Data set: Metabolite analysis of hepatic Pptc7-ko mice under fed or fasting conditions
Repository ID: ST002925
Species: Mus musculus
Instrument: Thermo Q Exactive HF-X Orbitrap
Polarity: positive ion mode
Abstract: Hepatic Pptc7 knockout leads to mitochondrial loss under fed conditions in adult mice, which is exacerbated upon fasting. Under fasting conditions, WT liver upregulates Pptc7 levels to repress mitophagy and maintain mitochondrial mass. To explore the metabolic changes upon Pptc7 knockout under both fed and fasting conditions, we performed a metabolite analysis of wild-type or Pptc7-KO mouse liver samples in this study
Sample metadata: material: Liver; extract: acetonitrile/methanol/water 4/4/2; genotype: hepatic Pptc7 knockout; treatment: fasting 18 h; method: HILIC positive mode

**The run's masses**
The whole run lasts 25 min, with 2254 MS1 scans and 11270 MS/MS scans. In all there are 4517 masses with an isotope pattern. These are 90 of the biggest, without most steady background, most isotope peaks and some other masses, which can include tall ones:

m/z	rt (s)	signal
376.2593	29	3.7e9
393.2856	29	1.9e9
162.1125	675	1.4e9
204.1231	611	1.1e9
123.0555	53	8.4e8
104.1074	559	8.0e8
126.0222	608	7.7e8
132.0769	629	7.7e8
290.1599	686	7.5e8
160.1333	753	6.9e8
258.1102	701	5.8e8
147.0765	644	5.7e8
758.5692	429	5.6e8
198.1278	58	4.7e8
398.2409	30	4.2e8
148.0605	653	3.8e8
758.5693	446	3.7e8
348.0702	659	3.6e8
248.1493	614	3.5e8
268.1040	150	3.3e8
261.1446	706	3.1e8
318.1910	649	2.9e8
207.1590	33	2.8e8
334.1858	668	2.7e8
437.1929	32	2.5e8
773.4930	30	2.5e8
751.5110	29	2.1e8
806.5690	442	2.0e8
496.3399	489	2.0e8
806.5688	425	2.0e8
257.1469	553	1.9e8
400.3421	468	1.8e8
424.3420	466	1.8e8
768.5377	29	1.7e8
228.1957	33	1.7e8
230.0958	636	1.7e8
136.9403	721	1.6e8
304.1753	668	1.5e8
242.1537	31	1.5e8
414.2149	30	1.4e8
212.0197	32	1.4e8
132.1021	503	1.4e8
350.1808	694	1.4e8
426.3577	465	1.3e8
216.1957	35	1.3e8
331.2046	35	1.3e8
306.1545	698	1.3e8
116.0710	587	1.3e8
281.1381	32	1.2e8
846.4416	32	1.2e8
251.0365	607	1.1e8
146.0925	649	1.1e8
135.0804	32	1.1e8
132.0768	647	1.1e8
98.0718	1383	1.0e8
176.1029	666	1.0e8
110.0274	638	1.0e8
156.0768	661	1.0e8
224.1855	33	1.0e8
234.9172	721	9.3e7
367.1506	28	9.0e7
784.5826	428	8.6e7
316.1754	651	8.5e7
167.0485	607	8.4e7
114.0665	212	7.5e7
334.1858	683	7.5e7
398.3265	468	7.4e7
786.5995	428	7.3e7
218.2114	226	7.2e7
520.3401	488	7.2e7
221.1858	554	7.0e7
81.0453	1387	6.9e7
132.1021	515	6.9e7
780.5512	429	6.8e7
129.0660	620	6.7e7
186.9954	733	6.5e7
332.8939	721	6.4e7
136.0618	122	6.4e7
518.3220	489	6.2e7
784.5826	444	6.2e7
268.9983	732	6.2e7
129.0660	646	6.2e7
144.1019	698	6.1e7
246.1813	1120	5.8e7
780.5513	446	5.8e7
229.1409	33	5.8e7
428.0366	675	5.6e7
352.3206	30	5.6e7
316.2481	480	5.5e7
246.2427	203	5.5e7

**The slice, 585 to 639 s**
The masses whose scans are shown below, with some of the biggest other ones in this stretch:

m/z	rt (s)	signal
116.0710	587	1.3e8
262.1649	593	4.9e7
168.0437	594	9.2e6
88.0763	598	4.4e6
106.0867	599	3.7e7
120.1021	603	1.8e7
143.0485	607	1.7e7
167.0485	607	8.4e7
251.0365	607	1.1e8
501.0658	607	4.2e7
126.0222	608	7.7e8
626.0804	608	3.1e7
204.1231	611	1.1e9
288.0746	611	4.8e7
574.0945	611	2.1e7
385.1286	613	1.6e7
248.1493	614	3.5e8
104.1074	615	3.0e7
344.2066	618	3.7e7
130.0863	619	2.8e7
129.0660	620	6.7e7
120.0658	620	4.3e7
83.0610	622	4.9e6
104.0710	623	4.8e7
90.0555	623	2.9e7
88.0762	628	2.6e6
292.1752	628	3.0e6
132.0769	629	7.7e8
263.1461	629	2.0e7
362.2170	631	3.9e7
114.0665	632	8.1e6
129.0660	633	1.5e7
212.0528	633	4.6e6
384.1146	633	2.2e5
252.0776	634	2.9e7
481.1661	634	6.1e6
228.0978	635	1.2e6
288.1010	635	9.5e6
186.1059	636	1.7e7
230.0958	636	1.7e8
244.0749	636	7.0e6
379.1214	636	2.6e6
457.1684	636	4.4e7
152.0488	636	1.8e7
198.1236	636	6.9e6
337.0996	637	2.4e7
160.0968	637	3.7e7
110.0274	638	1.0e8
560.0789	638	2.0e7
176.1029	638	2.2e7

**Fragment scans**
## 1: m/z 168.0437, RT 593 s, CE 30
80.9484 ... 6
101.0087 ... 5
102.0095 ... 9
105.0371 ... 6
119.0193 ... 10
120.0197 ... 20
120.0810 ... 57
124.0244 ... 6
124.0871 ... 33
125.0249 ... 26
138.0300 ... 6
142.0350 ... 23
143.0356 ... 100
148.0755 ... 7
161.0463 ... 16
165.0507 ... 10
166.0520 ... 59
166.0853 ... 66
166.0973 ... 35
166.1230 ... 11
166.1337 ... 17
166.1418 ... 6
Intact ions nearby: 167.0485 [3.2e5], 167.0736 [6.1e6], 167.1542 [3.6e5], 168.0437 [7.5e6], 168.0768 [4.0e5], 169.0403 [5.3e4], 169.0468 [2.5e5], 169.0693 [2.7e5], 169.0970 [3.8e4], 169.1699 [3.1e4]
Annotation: The ion is C3H10N3O3S+. This scan alone may not settle the call. Some main peaks are unassigned, so the spectrum may be mixed.

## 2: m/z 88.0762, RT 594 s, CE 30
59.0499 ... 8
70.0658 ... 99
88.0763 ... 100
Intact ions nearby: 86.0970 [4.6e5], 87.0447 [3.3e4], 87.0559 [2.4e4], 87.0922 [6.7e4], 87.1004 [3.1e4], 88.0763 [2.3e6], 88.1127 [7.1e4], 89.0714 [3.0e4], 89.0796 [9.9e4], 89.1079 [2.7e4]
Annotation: Ion C4H10NO+, likely [M+H]+ of C4H9NO; structure open.
Ranked candidates for C4H9NO [M+H]+: 3-aminobut-3-en-2-ol, C=C(N)C(C)O (0.12) | 1-aminobut-3-en-1-ol, C=CCC(N)O (0.04) | 2-methylazetidin-2-ol, CC1(O)CCN1 (0.04) | not listed (0.80)

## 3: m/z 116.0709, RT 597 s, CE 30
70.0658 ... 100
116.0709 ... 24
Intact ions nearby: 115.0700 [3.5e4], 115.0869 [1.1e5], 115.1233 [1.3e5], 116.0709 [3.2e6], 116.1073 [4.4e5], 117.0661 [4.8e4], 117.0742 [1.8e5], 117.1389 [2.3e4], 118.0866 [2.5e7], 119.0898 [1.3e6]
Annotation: C5H9NO2, seen as [M+H]+; assigned to Proline, O=C(O)C1CCCN1. This scan alone may not settle the call.
Ranked candidates for C5H9NO2 [M+H]+: Proline, O=C(O)C1CCCN1 (0.90) | not listed (0.10)

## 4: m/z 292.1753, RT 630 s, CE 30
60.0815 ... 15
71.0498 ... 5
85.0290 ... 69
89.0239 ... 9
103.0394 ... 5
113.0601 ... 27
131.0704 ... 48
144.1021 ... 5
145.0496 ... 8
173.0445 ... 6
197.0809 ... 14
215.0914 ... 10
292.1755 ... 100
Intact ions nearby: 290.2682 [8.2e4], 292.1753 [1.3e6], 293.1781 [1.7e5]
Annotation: Assigned ions: 131.0704 C6H11O3+, 85.0290 C4H5O2+. Level 3: CAR 6:0;O2 | C13H25NO6 | [M+H]+.

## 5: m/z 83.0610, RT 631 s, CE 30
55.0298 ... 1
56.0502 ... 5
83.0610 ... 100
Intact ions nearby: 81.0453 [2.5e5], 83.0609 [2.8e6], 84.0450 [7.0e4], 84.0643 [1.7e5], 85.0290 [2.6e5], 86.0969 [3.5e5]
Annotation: Ion formula probably C4H7N2+.
Ranked candidates for C4H6N2 [M+H]+: Fomepizole, Cc1cn[nH]c1 (0.32) | 4-methylimidazole, Cc1cnc[nH]1 (0.12) | 1-Methylimidazole, Cn1ccnc1 (0.04) | 2-Methylimidazole, Cc1ncc[nH]1 (0.04) | not listed (0.48)

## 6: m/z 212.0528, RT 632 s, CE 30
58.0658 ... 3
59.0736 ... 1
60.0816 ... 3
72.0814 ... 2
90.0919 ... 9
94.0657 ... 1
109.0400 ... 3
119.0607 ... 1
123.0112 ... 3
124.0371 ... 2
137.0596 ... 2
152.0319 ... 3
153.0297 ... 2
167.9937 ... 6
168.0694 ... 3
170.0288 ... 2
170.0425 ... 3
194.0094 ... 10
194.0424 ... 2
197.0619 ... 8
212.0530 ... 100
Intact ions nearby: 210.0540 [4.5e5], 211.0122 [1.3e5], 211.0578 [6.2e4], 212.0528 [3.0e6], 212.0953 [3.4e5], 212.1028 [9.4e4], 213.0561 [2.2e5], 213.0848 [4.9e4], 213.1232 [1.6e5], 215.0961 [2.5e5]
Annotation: Peaks explained: 170.0425 C5H9NNaO4+, 60.0816 C3H10N+, 58.0658 C3H8N+. The ion is C7H11NNaO5+.

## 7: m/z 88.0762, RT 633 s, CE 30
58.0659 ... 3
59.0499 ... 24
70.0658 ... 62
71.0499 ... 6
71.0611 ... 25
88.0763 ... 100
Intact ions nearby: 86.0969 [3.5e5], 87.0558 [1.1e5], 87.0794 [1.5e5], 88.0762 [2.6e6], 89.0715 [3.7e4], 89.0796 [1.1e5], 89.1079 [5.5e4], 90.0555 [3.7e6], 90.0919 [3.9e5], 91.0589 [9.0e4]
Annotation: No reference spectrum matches. No confident formula. Mass differences fit NH3 to 71.0499, H2O to 70.0658. Small ions: 70.0658 C4H8N+.

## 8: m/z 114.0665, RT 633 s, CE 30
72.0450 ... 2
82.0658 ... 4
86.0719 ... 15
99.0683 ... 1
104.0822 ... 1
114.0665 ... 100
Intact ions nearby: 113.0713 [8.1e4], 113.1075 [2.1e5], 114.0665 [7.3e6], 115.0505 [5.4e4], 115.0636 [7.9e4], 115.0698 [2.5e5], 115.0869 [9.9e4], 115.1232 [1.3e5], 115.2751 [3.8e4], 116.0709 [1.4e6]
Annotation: Ion C4H8N3O+, likely [M+H]+ of C4H7N3O; structure open. This scan alone may not settle the call.
Ranked candidates for C4H7N3O [M+H]+: Creatinine, Cn1cc(O)nc1N (0.23) | not listed (0.77)

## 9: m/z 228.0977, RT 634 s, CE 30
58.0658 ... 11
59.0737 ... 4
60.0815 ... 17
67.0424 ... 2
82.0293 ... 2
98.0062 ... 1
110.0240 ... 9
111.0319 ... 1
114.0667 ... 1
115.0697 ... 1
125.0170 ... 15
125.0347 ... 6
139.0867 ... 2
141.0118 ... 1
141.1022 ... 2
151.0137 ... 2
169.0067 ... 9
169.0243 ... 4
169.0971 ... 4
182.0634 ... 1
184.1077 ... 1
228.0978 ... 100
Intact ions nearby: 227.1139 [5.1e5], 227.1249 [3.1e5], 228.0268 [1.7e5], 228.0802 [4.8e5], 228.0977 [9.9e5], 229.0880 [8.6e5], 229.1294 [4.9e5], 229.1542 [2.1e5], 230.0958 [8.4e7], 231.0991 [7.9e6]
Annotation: Ion formula probably C9H14N3O4+.

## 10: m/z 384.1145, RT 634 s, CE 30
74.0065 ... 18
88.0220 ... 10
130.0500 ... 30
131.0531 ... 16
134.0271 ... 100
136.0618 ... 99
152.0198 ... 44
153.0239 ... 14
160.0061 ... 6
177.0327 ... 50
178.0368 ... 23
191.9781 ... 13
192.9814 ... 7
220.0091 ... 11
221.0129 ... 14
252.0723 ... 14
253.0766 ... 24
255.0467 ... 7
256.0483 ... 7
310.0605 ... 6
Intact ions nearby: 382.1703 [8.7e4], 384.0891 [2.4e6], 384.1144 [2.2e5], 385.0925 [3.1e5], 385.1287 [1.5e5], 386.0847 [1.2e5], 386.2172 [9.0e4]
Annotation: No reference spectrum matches. No confident formula. Small ions: 136.0618 C5H6N5+, 130.0500 C5H8NO3+. The spectrum may be mixed.

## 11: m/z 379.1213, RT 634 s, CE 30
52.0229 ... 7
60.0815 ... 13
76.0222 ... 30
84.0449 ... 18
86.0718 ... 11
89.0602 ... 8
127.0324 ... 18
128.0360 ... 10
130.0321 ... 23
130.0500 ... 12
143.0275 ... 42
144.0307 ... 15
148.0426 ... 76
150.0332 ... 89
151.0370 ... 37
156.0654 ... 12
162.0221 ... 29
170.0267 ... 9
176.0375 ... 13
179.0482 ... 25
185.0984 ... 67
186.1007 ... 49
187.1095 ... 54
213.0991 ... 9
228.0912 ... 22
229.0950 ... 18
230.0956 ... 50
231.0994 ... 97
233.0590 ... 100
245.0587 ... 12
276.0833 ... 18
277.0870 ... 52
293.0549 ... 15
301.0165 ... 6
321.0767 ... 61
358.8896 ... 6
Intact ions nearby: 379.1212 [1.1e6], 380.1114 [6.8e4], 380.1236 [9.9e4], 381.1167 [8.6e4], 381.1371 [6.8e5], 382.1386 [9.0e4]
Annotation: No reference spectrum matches. No confident formula. Small ions: 130.0500 C5H8NO3+, 89.0602 C4H9O2+, 86.0718 C3H8N3+, 84.0449 C4H6NO+.

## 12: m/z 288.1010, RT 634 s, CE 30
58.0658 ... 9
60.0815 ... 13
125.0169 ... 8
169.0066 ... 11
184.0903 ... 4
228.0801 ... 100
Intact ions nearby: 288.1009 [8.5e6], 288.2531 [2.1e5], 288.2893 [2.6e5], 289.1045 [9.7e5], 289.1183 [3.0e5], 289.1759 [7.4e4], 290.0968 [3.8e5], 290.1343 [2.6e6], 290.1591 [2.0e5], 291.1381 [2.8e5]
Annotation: Fragments: 228.0801 C9H14N3O2S+, 60.0815 C3H10N+. Ion formula probably C11H18N3O4S+.

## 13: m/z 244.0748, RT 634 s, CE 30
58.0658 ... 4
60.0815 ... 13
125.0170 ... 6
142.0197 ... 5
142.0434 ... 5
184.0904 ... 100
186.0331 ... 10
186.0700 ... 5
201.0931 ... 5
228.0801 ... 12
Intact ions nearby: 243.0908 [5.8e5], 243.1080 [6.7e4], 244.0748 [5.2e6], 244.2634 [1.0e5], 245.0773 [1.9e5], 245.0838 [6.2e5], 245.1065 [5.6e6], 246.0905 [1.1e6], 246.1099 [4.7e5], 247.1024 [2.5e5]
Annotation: The ion is C9H14N3O3S+. This scan alone may not settle the call.

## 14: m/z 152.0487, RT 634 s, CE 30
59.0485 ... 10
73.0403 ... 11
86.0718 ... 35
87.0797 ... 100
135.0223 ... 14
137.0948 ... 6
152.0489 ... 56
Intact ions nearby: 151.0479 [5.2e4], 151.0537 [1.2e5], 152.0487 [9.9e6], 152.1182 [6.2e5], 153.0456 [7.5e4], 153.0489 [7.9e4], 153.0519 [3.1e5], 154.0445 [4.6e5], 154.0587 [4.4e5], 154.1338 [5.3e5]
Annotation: [M+H]+ of C3H9N3O2S; best candidate, uncertain: hypotaurocyamine, N=C(N)NCCS(=O)O.
Ranked candidates for C3H9N3O2S [M+H]+: hypotaurocyamine, N=C(N)NCCS(=O)O (0.68) | not listed (0.32)

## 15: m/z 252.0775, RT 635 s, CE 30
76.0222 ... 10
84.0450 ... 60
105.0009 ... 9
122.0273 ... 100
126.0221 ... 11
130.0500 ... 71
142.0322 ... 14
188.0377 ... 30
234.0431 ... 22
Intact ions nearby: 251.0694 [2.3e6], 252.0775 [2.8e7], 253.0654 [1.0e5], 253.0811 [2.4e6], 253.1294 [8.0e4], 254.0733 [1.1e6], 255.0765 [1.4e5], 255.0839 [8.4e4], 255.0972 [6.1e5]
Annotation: Likely Ergothioneine, C[N+](C)(C)C(Cc1cnc([S-])[nH]1)C(=O)O (C9H15N3O2S, [M+Na]+). Likely class: Carboxylic acids and derivatives. Another ion of the same compound would help confirm this.

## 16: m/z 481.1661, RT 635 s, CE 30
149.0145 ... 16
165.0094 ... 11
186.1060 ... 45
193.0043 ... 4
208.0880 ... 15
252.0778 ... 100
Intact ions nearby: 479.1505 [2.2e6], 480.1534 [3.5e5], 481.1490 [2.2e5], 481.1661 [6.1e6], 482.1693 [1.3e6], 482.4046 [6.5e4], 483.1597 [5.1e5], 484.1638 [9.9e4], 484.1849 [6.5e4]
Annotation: Comes out with scan 15, and the two masses fit one molecule, C9H15N3O2S, as [M+Na]+ there and [2M+Na]+ here. Likely Ergothioneine, C[N+](C)(C)C(Cc1cnc([S-])[nH]1)C(=O)O (C9H15N3O2S, [2M+Na]+). Another ion of the same compound would help confirm this.

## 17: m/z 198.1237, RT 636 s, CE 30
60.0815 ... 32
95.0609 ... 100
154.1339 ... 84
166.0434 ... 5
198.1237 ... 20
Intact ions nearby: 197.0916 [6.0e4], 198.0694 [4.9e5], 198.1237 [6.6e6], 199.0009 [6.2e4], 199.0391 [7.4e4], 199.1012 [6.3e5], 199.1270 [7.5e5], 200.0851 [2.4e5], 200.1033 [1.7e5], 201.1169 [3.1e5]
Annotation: Likely Hercynine, C[N+](C)(C)C(Cc1cnc[nH]1)C(=O)[O-] (C9H15N3O2, [M+H]+). Likely class: Carboxylic acids and derivatives.
Ranked candidates for C9H15N3O2 [M+H]+: Hercynine, C[N+](C)(C)C(Cc1cnc[nH]1)C(=O)[O-] (0.70) | not listed (0.30)

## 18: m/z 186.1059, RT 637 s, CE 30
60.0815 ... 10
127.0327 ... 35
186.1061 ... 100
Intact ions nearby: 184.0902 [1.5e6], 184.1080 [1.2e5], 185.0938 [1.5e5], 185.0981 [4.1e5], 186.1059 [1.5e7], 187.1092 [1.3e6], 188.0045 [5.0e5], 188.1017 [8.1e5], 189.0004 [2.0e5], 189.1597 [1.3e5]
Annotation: Assigned ions: 127.0327 C5H7N2S+, 60.0815 C3H10N+. The ion is C8H16N3S+. Possibly formed in the source.

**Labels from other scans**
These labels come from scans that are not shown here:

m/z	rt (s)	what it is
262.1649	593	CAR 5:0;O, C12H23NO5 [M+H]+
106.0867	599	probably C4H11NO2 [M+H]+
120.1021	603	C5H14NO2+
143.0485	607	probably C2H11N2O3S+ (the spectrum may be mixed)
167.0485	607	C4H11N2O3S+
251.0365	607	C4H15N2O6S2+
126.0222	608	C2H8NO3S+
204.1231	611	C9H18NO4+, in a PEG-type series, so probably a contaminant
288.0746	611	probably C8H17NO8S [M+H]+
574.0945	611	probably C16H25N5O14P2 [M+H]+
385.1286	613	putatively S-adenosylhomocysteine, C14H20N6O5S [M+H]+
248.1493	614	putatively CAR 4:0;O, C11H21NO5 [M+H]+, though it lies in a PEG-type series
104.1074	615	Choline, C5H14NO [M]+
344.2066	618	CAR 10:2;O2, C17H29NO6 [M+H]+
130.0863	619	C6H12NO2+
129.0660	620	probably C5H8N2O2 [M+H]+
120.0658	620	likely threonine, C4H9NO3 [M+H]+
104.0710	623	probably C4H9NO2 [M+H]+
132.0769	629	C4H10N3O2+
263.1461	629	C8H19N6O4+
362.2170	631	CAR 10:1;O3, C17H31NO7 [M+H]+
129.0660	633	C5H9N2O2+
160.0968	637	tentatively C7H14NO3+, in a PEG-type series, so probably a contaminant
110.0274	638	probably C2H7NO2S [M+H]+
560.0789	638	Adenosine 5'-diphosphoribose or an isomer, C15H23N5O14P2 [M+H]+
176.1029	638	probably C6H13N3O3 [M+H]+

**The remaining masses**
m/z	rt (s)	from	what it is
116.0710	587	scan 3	likely Proline, C5H9NO2 [M+H]+, though it lies in a PEG-type series
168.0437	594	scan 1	probably C3H10N3O3S+ (the spectrum may be mixed)
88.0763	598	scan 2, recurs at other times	probably C4H9NO [M+H]+ (perhaps background, or a peak's tail)
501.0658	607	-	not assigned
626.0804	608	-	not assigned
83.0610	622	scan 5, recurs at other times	tentatively C4H7N2+ (perhaps background, or a peak's tail)
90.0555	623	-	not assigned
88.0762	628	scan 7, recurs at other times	not assigned (perhaps background, or a peak's tail)
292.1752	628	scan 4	CAR 6:0;O2, C13H25NO6 [M+H]+, though it lies in a PEG-type series
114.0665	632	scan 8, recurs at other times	probably C4H7N3O [M+H]+ (perhaps background, or a peak's tail)
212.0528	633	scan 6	probably C7H11NNaO5+
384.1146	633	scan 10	not assigned
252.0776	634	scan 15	likely Ergothioneine, C9H15N3O2S [M+Na]+
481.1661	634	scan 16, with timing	probably [2M+Na]+ of the molecule that gives 252.0776 (likely Ergothioneine)
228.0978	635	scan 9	tentatively C9H14N3O4+
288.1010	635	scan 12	tentatively C11H18N3O4S+
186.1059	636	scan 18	C8H16N3S+
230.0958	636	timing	probably [M+H]+ of the molecule that gives 252.0776 (likely Ergothioneine)
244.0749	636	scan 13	probably C9H14N3O3S+
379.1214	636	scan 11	not assigned
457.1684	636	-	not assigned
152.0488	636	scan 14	tentatively hypotaurocyamine, C3H9N3O2S [M+H]+
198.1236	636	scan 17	likely Hercynine, C9H15N3O2 [M+H]+
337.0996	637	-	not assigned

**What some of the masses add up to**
- At 634 s, 3 masses probably come from one molecule, likely Ergothioneine (C9H15N3O2S): 252.0776 [M+Na]+, 230.0958 [M+H]+ and 481.1661 [2M+Na]+.